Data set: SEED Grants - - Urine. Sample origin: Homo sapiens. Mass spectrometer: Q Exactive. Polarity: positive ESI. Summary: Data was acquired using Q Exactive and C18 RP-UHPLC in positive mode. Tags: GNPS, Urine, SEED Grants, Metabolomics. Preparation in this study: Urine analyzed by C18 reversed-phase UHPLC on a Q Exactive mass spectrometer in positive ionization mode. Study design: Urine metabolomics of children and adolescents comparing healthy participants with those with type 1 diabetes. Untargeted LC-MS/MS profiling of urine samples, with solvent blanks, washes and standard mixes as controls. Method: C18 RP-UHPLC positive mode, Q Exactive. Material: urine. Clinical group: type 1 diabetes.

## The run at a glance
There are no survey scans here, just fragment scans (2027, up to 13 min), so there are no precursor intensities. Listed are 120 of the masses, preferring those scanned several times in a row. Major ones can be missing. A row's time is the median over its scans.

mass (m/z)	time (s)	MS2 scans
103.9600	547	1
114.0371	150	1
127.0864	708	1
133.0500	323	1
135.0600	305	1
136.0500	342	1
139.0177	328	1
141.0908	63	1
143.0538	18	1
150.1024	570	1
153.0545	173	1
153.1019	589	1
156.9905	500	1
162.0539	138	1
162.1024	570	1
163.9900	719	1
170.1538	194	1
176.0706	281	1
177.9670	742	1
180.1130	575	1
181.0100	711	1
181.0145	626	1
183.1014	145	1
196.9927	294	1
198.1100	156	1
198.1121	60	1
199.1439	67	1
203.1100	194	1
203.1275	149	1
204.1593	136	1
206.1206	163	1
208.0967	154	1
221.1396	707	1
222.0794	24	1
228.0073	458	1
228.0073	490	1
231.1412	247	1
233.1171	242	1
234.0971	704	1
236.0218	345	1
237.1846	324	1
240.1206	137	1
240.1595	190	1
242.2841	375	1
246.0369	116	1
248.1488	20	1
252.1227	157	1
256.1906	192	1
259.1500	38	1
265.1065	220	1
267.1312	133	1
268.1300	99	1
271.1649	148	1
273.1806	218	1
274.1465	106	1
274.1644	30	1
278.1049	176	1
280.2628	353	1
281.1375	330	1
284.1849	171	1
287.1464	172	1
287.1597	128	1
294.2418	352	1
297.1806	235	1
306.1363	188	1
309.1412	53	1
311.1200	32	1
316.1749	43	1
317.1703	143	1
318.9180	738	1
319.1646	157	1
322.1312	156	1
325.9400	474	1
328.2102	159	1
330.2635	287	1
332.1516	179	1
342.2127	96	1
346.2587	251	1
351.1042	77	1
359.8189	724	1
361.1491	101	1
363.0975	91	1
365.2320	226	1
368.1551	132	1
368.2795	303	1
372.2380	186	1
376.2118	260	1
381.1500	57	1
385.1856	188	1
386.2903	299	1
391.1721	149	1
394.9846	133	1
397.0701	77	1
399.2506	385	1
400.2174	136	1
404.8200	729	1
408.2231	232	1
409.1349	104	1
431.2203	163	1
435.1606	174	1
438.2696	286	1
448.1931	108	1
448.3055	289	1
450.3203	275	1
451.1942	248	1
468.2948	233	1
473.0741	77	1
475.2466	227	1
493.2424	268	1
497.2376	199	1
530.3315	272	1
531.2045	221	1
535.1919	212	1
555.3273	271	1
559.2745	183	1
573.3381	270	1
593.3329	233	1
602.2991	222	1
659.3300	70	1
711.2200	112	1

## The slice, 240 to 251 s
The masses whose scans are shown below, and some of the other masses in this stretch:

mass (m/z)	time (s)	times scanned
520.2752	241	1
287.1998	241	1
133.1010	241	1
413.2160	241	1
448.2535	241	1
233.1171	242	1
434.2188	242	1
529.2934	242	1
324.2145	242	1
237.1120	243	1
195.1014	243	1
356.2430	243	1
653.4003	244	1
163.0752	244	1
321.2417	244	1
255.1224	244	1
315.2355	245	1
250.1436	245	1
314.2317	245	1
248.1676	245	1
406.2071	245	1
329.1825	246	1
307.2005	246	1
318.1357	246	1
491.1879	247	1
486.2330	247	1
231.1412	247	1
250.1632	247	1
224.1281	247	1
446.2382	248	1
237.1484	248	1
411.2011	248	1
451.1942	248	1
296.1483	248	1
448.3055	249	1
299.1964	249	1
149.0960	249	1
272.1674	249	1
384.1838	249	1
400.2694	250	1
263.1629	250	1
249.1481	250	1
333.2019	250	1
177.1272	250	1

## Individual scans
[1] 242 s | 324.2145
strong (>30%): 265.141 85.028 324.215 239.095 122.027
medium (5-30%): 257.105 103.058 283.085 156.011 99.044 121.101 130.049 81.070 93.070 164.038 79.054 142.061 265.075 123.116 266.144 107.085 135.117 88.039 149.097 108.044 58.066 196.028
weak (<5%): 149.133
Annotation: Probably CAR 9:0, C16H31NO4, as [M+Na]+. A better scan would help confirm this.
Assigned peaks: 58.066 C3H8N+; 79.054 C6H7+; 81.070 C6H9+; 85.028 C4H5O2+; 88.039 C3H6NO2+; 93.070 C7H9+; 99.044 C5H7O2+; 107.085 C8H11+; 108.044 C6H6NO+; 121.101 C9H13+; 123.116 C9H15+; 130.049 C5H8NO3+; 135.117 C10H15+; 149.097 C10H13O+; 149.133 C11H17+; 265.141 C13H22NaO4+; 324.215 C16H31NNaO4+ (precursor)

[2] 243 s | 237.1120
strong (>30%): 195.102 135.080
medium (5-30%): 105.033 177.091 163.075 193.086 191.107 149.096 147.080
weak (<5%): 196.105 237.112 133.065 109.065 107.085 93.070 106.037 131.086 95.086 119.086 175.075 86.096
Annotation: Likely formula C13H16O4 ([M+H]+, ion C13H17O4+).
Assigned peaks: 105.033 C7H5O+; 135.080 C9H11O+; 147.080 C10H11O+; 149.096 C10H13O+; 163.075 C10H11O2+; 177.091 C11H13O2+; 191.107 C12H15O2+; 193.086 C11H13O3+; 195.102 C11H15O3+; 237.112 C13H17O4+ (precursor)

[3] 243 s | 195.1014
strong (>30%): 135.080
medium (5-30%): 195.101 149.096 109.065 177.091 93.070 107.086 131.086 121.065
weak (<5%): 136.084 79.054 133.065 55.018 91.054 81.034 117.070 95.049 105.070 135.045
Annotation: Ion formula C11H15O3+; adduct and structure open.
Assigned peaks: 93.070 C7H9+; 107.086 C8H11+; 109.065 C7H9O+; 121.065 C8H9O+; 131.086 C10H11+; 135.080 C9H11O+; 149.096 C10H13O+; 177.091 C11H13O2+; 195.101 C11H15O3+ (precursor)

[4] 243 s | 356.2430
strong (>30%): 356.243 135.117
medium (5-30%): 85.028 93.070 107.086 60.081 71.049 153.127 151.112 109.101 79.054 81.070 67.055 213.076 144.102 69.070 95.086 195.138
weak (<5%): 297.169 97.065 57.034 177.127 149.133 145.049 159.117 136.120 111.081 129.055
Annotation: [M+H]+ of CAR 12:2;O, C19H33NO5 (rule-based lipid annotation).
Assigned peaks: 57.034 C3H5O+; 60.081 C3H10N+; 67.055 C5H7+; 69.070 C5H9+; 71.049 C4H7O+; 79.054 C6H7+; 81.070 C6H9+; 85.028 C4H5O2+; 93.070 C7H9+; 95.086 C7H11+; 97.065 C6H9O+; 107.086 C8H11+; 109.101 C8H13+; 135.117 C10H15+; 144.102 C7H14NO2+; 145.049 C6H9O4+; 149.133 C11H17+; 151.112 C10H15O+; 153.127 C10H17O+; 159.117 C12H15+; 177.127 C12H17O+; 195.138 C12H19O2+; 213.076 C10H13O5+; 297.169 C16H25O5+; 356.243 C19H34NO5+ (precursor)

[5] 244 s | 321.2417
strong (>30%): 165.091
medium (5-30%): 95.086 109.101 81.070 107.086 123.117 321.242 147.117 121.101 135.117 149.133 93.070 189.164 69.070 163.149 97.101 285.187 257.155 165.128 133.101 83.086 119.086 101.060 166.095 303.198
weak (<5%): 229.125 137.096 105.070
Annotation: Likely formula C20H32O3 ([M+H]+, ion C20H33O3+).
Candidates for C20H32O3 [M+H]+, with the chance of each: CC1(O)CC23CCC4C(C)(C(=O)O)CCCC4(C)C2CCC1C3 0.07; COC(=O)CC(=O)CCC1=C(C)CCC2C(C)(C)CCCC12C 0.04; Grindelic acid, CC1=CCC2C(C)(C)CCCC2(C)C12CCC(C)(CC(=O)O)O2 0.04; not listed 0.85
Assigned peaks: 69.070 C5H9+; 81.070 C6H9+; 83.086 C6H11+; 93.070 C7H9+; 95.086 C7H11+; 97.101 C7H13+; 101.060 C5H9O2+; 105.070 C8H9+; 107.086 C8H11+; 109.101 C8H13+; 119.086 C9H11+; 121.101 C9H13+; 123.117 C9H15+; 133.101 C10H13+; 135.117 C10H15+; 137.096 C9H13O+; 147.117 C11H15+; 149.133 C11H17+; 163.149 C12H19+; 165.091 C10H13O2+; 165.128 C11H17O+; 189.164 C14H21+; 321.242 C20H33O3+ (precursor)

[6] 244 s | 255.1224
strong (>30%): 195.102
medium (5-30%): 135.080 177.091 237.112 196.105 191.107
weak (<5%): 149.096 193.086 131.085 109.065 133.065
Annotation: Likely formula C13H18O5 ([M+H]+, ion C13H19O5+).
Candidates for C13H18O5 [M+H]+, with the chance of each: 3,4-dimethyl-5-carboxyethyl-2-furanbutanoic acid, Cc1c(CCCC(=O)O)oc(CCC(=O)O)c1C 0.49; 4-methyl-5-carboxyethyl-2-furanpentanoic acid, Cc1cc(CCCCC(=O)O)oc1CCC(=O)O 0.11; not listed 0.40
Assigned peaks: 135.080 C9H11O+; 177.091 C11H13O2+; 191.107 C12H15O2+; 195.102 C11H15O3+; 237.112 C13H17O4+

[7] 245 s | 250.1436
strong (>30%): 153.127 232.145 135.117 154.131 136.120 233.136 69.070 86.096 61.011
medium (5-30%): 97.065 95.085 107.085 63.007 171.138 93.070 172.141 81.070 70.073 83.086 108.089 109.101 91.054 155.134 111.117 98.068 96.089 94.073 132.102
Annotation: Tentative composition C14H20NO3+.

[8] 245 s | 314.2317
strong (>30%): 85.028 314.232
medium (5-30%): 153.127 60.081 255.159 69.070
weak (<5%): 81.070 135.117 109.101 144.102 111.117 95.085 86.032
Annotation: Lipid: CAR 10:1 (C17H31NO4, [M+H]+).
Assigned peaks: 60.081 C3H10N+; 69.070 C5H9+; 81.070 C6H9+; 85.028 C4H5O2+; 153.127 C10H17O+; 255.159 C14H23O4+; 314.232 C17H32NO4+ (precursor)

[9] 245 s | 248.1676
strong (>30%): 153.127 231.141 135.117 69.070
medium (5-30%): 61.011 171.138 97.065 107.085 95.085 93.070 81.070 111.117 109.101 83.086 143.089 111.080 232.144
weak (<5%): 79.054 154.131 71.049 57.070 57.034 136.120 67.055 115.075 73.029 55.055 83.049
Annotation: Ion formula C12H26NO2S+; adduct and structure open.
Assigned peaks: 57.070 C4H9+; 61.011 C2H5S+; 69.070 C5H9+; 71.049 C4H7O+; 79.054 C6H7+; 81.070 C6H9+; 83.086 C6H11+; 93.070 C7H9+; 95.085 C7H11+; 97.065 C6H9O+; 107.085 C8H11+; 109.101 C8H13+; 111.080 C7H11O+; 111.117 C8H15+; 135.117 C10H15+; 143.089 C8H15S+; 153.127 C10H17O+; 171.138 C10H19O2+; 231.141 C12H23O2S+

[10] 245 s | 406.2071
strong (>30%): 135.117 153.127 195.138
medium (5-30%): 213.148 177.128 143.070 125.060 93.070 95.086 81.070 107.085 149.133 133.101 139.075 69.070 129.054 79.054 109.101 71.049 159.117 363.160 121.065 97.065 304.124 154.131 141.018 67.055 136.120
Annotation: Level 3: related to the [M+NH4]+ ion of 2-[2-[(Z)-pent-2-enyl]-3-[3,4,5-trihydroxy-6-(hydroxymethyl)oxan-2-yl]oxycyclopentyl]acetic acid, CCC=CCC1C(CC(=O)O)CCC1OC1OC(CO)C(O)C(O)C1O, with +O -H2 (+13.9793 Da). Formula C18H28O9, [M+NH4]+. Treat the relationship as a lead only.
Assigned peaks: 67.055 C5H7+; 69.070 C5H9+; 71.049 C4H7O+; 79.054 C6H7+; 81.070 C6H9+; 93.070 C7H9+; 95.086 C7H11+; 97.065 C6H9O+; 107.085 C8H11+; 121.065 C8H9O+; 125.060 C7H9O2+; 133.101 C10H13+; 135.117 C10H15+; 139.075 C8H11O2+; 141.018 C6H5O4+; 149.133 C11H17+; 153.127 C10H17O+; 159.117 C12H15+; 177.128 C12H17O+; 195.138 C12H19O2+

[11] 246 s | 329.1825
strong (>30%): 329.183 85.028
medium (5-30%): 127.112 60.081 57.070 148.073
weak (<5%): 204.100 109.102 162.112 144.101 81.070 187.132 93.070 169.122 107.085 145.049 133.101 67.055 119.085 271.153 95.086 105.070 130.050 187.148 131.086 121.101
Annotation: Fragments with one fitting formula: 169.122 C10H17O2+, 162.112 C7H16NO3+, 127.112 C8H15O+, 109.102 C8H13+, 107.085 C8H11+, 93.070 C7H9+, 85.028 C4H5O2+, 81.070 C6H9+, 60.081 C3H10N+, 57.070 C4H9+. No confident formula. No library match.

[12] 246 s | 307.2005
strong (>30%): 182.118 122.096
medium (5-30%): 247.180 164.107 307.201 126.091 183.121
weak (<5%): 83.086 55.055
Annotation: Tentative composition C17H27N2O3+.
Assigned peaks: 83.086 C6H11+; 122.096 C8H12N+; 126.091 C7H12NO+; 164.107 C10H14NO+; 182.118 C10H16NO2+; 247.180 C15H23N2O+; 307.201 C17H27N2O3+ (precursor)

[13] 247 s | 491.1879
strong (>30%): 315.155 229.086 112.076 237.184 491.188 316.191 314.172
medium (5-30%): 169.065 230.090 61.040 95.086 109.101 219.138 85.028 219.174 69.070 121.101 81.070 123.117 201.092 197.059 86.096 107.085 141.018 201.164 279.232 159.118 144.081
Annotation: Likely formula C23H32O10 ([M+Na]+, ion C23H32NaO10+). This ion alone may not settle the call.
Assigned peaks: 69.070 C5H9+; 81.070 C6H9+; 85.028 C4H5O2+; 95.086 C7H11+; 107.085 C8H11+; 109.101 C8H13+; 121.101 C9H13+; 123.117 C9H15+; 141.018 C6H5O4+; 159.118 C12H15+; 169.065 C12H9O+; 197.059 C13H9O2+; 201.092 C13H13O2+; 201.164 C15H21+; 219.138 C14H19O2+; 219.174 C15H23O+; 229.086 C14H13O3+; 237.184 C15H25O2+; 314.172 C16H26O6+•; 315.155 C17H24NaO4+; 491.188 C23H32NaO10+ (precursor)

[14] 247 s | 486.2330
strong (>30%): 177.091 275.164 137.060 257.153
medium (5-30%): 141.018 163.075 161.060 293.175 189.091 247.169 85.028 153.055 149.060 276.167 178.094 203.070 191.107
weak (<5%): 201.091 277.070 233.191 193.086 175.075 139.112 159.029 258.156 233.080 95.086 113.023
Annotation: Appears at about the same time as scan 13, and the two masses fit one molecule, C23H32O10, as [M+Na]+ there and [M+NH4]+ here. That would make the ion C23H36NO10+.
Assigned peaks: 85.028 C4H5O2+; 137.060 C8H9O2+; 141.018 C6H5O4+; 149.060 C9H9O2+; 153.055 C8H9O3+; 161.060 C10H9O2+; 163.075 C10H11O2+; 177.091 C11H13O2+; 189.091 C12H13O2+; 191.107 C12H15O2+; 193.086 C11H13O3+; 201.091 C13H13O2+; 203.070 C12H11O3+; 233.191 C16H25O+; 247.169 C16H23O2+; 257.153 C17H21O2+; 275.164 C17H23O3+; 293.175 C17H25O4+

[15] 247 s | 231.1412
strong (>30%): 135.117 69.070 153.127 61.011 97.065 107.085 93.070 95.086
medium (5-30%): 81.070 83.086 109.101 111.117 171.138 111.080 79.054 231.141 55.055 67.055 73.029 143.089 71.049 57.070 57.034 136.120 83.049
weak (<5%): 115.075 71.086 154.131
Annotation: Ion formula C12H23O2S+; adduct and structure open.
Assigned peaks: 55.055 C4H7+; 57.034 C3H5O+; 57.070 C4H9+; 61.011 C2H5S+; 67.055 C5H7+; 69.070 C5H9+; 71.049 C4H7O+; 73.029 C3H5O2+; 79.054 C6H7+; 81.070 C6H9+; 83.049 C5H7O+; 83.086 C6H11+; 93.070 C7H9+; 95.086 C7H11+; 97.065 C6H9O+; 107.085 C8H11+; 109.101 C8H13+; 111.080 C7H11O+; 111.117 C8H15+; 135.117 C10H15+; 143.089 C8H15S+; 153.127 C10H17O+; 171.138 C10H19O2+; 231.141 C12H23O2S+ (precursor)

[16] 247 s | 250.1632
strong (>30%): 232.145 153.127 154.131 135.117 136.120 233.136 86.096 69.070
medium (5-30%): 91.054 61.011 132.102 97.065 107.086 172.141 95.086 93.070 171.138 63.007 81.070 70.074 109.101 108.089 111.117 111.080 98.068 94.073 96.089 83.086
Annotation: Neutral losses: NH3 to 233.136. Fragments with one fitting formula: 171.138 C10H19O2+, 135.117 C10H15+, 132.102 C6H14NO2+, 111.117 C8H15+, 109.101 C8H13+, 107.086 C8H11+, 95.086 C7H11+, 93.070 C7H9+, 91.054 C7H7+, 86.096 C5H12N+, 83.086 C6H11+, 81.070 C6H9+, 69.070 C5H9+. No confident formula. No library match.

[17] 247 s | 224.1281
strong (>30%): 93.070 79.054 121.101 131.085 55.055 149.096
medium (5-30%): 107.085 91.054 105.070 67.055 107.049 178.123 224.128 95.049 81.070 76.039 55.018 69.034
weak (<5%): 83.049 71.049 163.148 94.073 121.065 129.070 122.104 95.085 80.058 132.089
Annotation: Ion formula C12H18NO3+; adduct and structure open. Class: Carboxylic acids and derivatives.
Assigned peaks: 55.018 C3H3O+; 55.055 C4H7+; 67.055 C5H7+; 69.034 C4H5O+; 76.039 C2H6NO2+; 79.054 C6H7+; 81.070 C6H9+; 83.049 C5H7O+; 91.054 C7H7+; 93.070 C7H9+; 95.049 C6H7O+; 105.070 C8H9+; 107.049 C7H7O+; 107.085 C8H11+; 121.101 C9H13+; 131.085 C10H11+; 149.096 C10H13O+; 178.123 C11H16NO+; 224.128 C12H18NO3+ (precursor)

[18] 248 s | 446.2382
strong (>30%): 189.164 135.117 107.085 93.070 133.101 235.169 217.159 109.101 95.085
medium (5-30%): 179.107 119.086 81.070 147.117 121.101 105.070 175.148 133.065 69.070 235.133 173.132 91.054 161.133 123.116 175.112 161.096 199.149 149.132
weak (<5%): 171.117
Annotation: Likely formula C21H32O9 ([M+NH4]+, ion C21H36NO9+). Class: Prenol lipids.
Assigned peaks: 69.070 C5H9+; 81.070 C6H9+; 91.054 C7H7+; 93.070 C7H9+; 95.085 C7H11+; 105.070 C8H9+; 107.085 C8H11+; 109.101 C8H13+; 119.086 C9H11+; 121.101 C9H13+; 123.116 C9H15+; 133.065 C9H9O+; 133.101 C10H13+; 135.117 C10H15+; 147.117 C11H15+; 149.132 C11H17+; 161.096 C11H13O+; 161.133 C12H17+; 171.117 C13H15+; 173.132 C13H17+; 175.112 C12H15O+; 175.148 C13H19+; 179.107 C11H15O2+; 189.164 C14H21+; 199.149 C15H19+; 217.159 C15H21O+; 235.133 C14H19O3+; 235.169 C15H23O2+

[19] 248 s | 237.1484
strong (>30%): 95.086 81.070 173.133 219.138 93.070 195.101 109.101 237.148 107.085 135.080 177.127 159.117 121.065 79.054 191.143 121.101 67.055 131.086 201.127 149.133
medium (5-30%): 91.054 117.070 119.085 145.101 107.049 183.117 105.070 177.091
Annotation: Ion formula C14H21O3+; adduct and structure open.
Assigned peaks: 67.055 C5H7+; 79.054 C6H7+; 81.070 C6H9+; 91.054 C7H7+; 93.070 C7H9+; 95.086 C7H11+; 105.070 C8H9+; 107.049 C7H7O+; 107.085 C8H11+; 109.101 C8H13+; 117.070 C9H9+; 119.085 C9H11+; 121.065 C8H9O+; 121.101 C9H13+; 131.086 C10H11+; 135.080 C9H11O+; 145.101 C11H13+; 149.133 C11H17+; 159.117 C12H15+; 173.133 C13H17+; 177.091 C11H13O2+; 177.127 C12H17O+; 183.117 C14H15+; 191.143 C13H19O+; 195.101 C11H15O3+; 201.127 C14H17O+; 219.138 C14H19O2+; 237.148 C14H21O3+ (precursor)

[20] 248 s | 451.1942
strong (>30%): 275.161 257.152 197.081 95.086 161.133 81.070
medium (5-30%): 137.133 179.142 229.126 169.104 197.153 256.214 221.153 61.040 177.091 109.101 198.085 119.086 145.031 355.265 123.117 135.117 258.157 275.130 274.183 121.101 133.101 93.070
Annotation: Appears at about the same time as scan 18, and together they fit one molecule, C21H32O9, as [M+NH4]+ there and [M+Na]+ here. The ion is then C21H32NaO9+.
Assigned peaks: 81.070 C6H9+; 93.070 C7H9+; 95.086 C7H11+; 109.101 C8H13+; 119.086 C9H11+; 121.101 C9H13+; 123.117 C9H15+; 133.101 C10H13+; 135.117 C10H15+; 137.133 C10H17+; 161.133 C12H17+; 177.091 C11H13O2+; 179.142 C12H19O+; 197.081 C10H13O4+; 197.153 C12H21O2+; 221.153 C14H21O2+; 257.152 C15H22NaO2+; 275.161 C15H24NaO3+

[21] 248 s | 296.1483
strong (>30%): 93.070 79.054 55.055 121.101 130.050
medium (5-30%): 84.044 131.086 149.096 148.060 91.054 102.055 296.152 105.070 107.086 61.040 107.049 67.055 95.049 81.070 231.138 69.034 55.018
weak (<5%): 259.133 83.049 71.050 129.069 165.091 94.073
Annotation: Likely formula C15H21NO5 ([M+H]+, ion C15H22NO5+). Class: Carboxylic acids and derivatives.
Assigned peaks: 55.018 C3H3O+; 55.055 C4H7+; 67.055 C5H7+; 69.034 C4H5O+; 79.054 C6H7+; 81.070 C6H9+; 83.049 C5H7O+; 84.044 C4H6NO+; 91.054 C7H7+; 93.070 C7H9+; 95.049 C6H7O+; 102.055 C4H8NO2+; 105.070 C8H9+; 107.049 C7H7O+; 107.086 C8H11+; 121.101 C9H13+; 130.050 C5H8NO3+; 131.086 C10H11+; 148.060 C5H10NO4+; 149.096 C10H13O+; 296.152 C15H22NO5+ (precursor)

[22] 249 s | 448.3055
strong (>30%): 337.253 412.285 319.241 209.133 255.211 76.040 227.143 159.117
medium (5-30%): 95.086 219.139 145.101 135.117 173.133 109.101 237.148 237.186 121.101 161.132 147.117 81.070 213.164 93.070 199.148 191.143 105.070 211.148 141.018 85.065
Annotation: Ion formula C26H42NO5+; adduct and structure open. Class: Steroids and steroid derivatives.
Assigned peaks: 76.040 C2H6NO2+; 81.070 C6H9+; 85.065 C5H9O+; 93.070 C7H9+; 95.086 C7H11+; 105.070 C8H9+; 109.101 C8H13+; 121.101 C9H13+; 135.117 C10H15+; 141.018 C6H5O4+; 145.101 C11H13+; 147.117 C11H15+; 159.117 C12H15+; 161.132 C12H17+; 173.133 C13H17+; 191.143 C13H19O+; 199.148 C15H19+; 209.133 C16H17+; 211.148 C16H19+; 213.164 C16H21+; 219.139 C14H19O2+; 227.143 C16H19O+; 237.148 C14H21O3+; 237.186 C15H25O2+; 255.211 C19H27+; 319.241 C24H31+; 337.253 C24H33O+; 412.285 C26H38NO3+

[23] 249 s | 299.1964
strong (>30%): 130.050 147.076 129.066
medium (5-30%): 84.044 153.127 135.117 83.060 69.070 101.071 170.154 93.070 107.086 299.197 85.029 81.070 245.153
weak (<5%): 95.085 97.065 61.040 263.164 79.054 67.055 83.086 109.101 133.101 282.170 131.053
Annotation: Ion formula C15H27N2O4+; adduct and structure open. Class: Carboxylic acids and derivatives.
Assigned peaks: 69.070 C5H9+; 81.070 C6H9+; 83.060 C4H7N2+; 84.044 C4H6NO+; 85.029 C4H5O2+; 93.070 C7H9+; 95.085 C7H11+; 97.065 C6H9O+; 101.071 C4H9N2O+; 107.086 C8H11+; 129.066 C5H9N2O2+; 130.050 C5H8NO3+; 135.117 C10H15+; 147.076 C5H11N2O3+; 153.127 C10H17O+; 170.154 C10H20NO+; 299.197 C15H27N2O4+ (precursor)

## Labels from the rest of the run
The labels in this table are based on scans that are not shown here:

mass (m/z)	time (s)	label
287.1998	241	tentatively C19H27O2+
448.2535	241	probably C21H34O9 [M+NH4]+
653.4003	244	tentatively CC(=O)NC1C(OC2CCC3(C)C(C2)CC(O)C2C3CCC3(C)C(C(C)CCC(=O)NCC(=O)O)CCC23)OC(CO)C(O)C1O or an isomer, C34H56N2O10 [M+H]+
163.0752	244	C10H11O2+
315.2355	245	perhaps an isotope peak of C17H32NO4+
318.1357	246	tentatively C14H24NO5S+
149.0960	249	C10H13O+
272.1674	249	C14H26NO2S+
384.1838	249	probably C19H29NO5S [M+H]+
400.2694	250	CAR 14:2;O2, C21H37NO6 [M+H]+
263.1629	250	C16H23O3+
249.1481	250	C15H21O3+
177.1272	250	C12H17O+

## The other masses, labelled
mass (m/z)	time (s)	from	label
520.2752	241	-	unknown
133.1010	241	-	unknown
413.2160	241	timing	probably [M+H-H2O]+ of the molecule that gives 448.2535 (C21H34O9)
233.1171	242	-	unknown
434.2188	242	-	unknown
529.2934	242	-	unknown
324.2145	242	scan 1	likely CAR 9:0, C16H31NO4 [M+Na]+
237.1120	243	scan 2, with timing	probably [M+H-H2O]+ of the molecule that gives 255.1224 (C13H18O5)
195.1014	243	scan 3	C11H15O3+
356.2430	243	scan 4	CAR 12:2;O, C19H33NO5 [M+H]+
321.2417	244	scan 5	probably C20H32O3 [M+H]+
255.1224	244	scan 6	probably C13H18O5 [M+H]+
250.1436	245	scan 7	tentatively C14H20NO3+
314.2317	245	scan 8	CAR 10:1, C17H31NO4 [M+H]+
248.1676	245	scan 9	C12H26NO2S+
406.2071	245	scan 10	probably C18H28O9 [M+NH4]+
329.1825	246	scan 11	unknown
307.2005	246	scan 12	tentatively C17H27N2O3+
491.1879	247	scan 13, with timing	probably [M+Na]+ of the molecule that gives 486.2330 (C23H32O10)
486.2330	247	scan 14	probably C23H32O10 [M+NH4]+
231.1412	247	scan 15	C12H23O2S+
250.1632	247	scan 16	unknown
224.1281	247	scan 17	C12H18NO3+
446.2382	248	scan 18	probably C21H32O9 [M+NH4]+
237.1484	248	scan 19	C14H21O3+
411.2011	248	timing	probably [M+H-H2O]+ of the molecule that gives 446.2382 (C21H32O9)
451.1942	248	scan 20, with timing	probably [M+Na]+ of the molecule that gives 446.2382 (C21H32O9)
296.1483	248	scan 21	probably C15H21NO5 [M+H]+
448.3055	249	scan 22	C26H42NO5+
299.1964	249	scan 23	C15H27N2O4+
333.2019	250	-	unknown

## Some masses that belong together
- At 241 s, 2 masses probably come from one molecule, C21H34O9: 448.2535 [M+NH4]+ and 413.2160 [M+H-H2O]+.
- At 244 s, 2 masses probably come from one molecule, C13H18O5: 255.1224 [M+H]+ and 237.1120 [M+H-H2O]+.
- At 247 s, 2 masses probably come from one molecule, C23H32O10: 486.2330 [M+NH4]+ and 491.1879 [M+Na]+.
- At 248 s, 3 masses probably come from one molecule, C21H32O9: 446.2382 [M+NH4]+, 451.1942 [M+Na]+ and 411.2011 [M+H-H2O]+.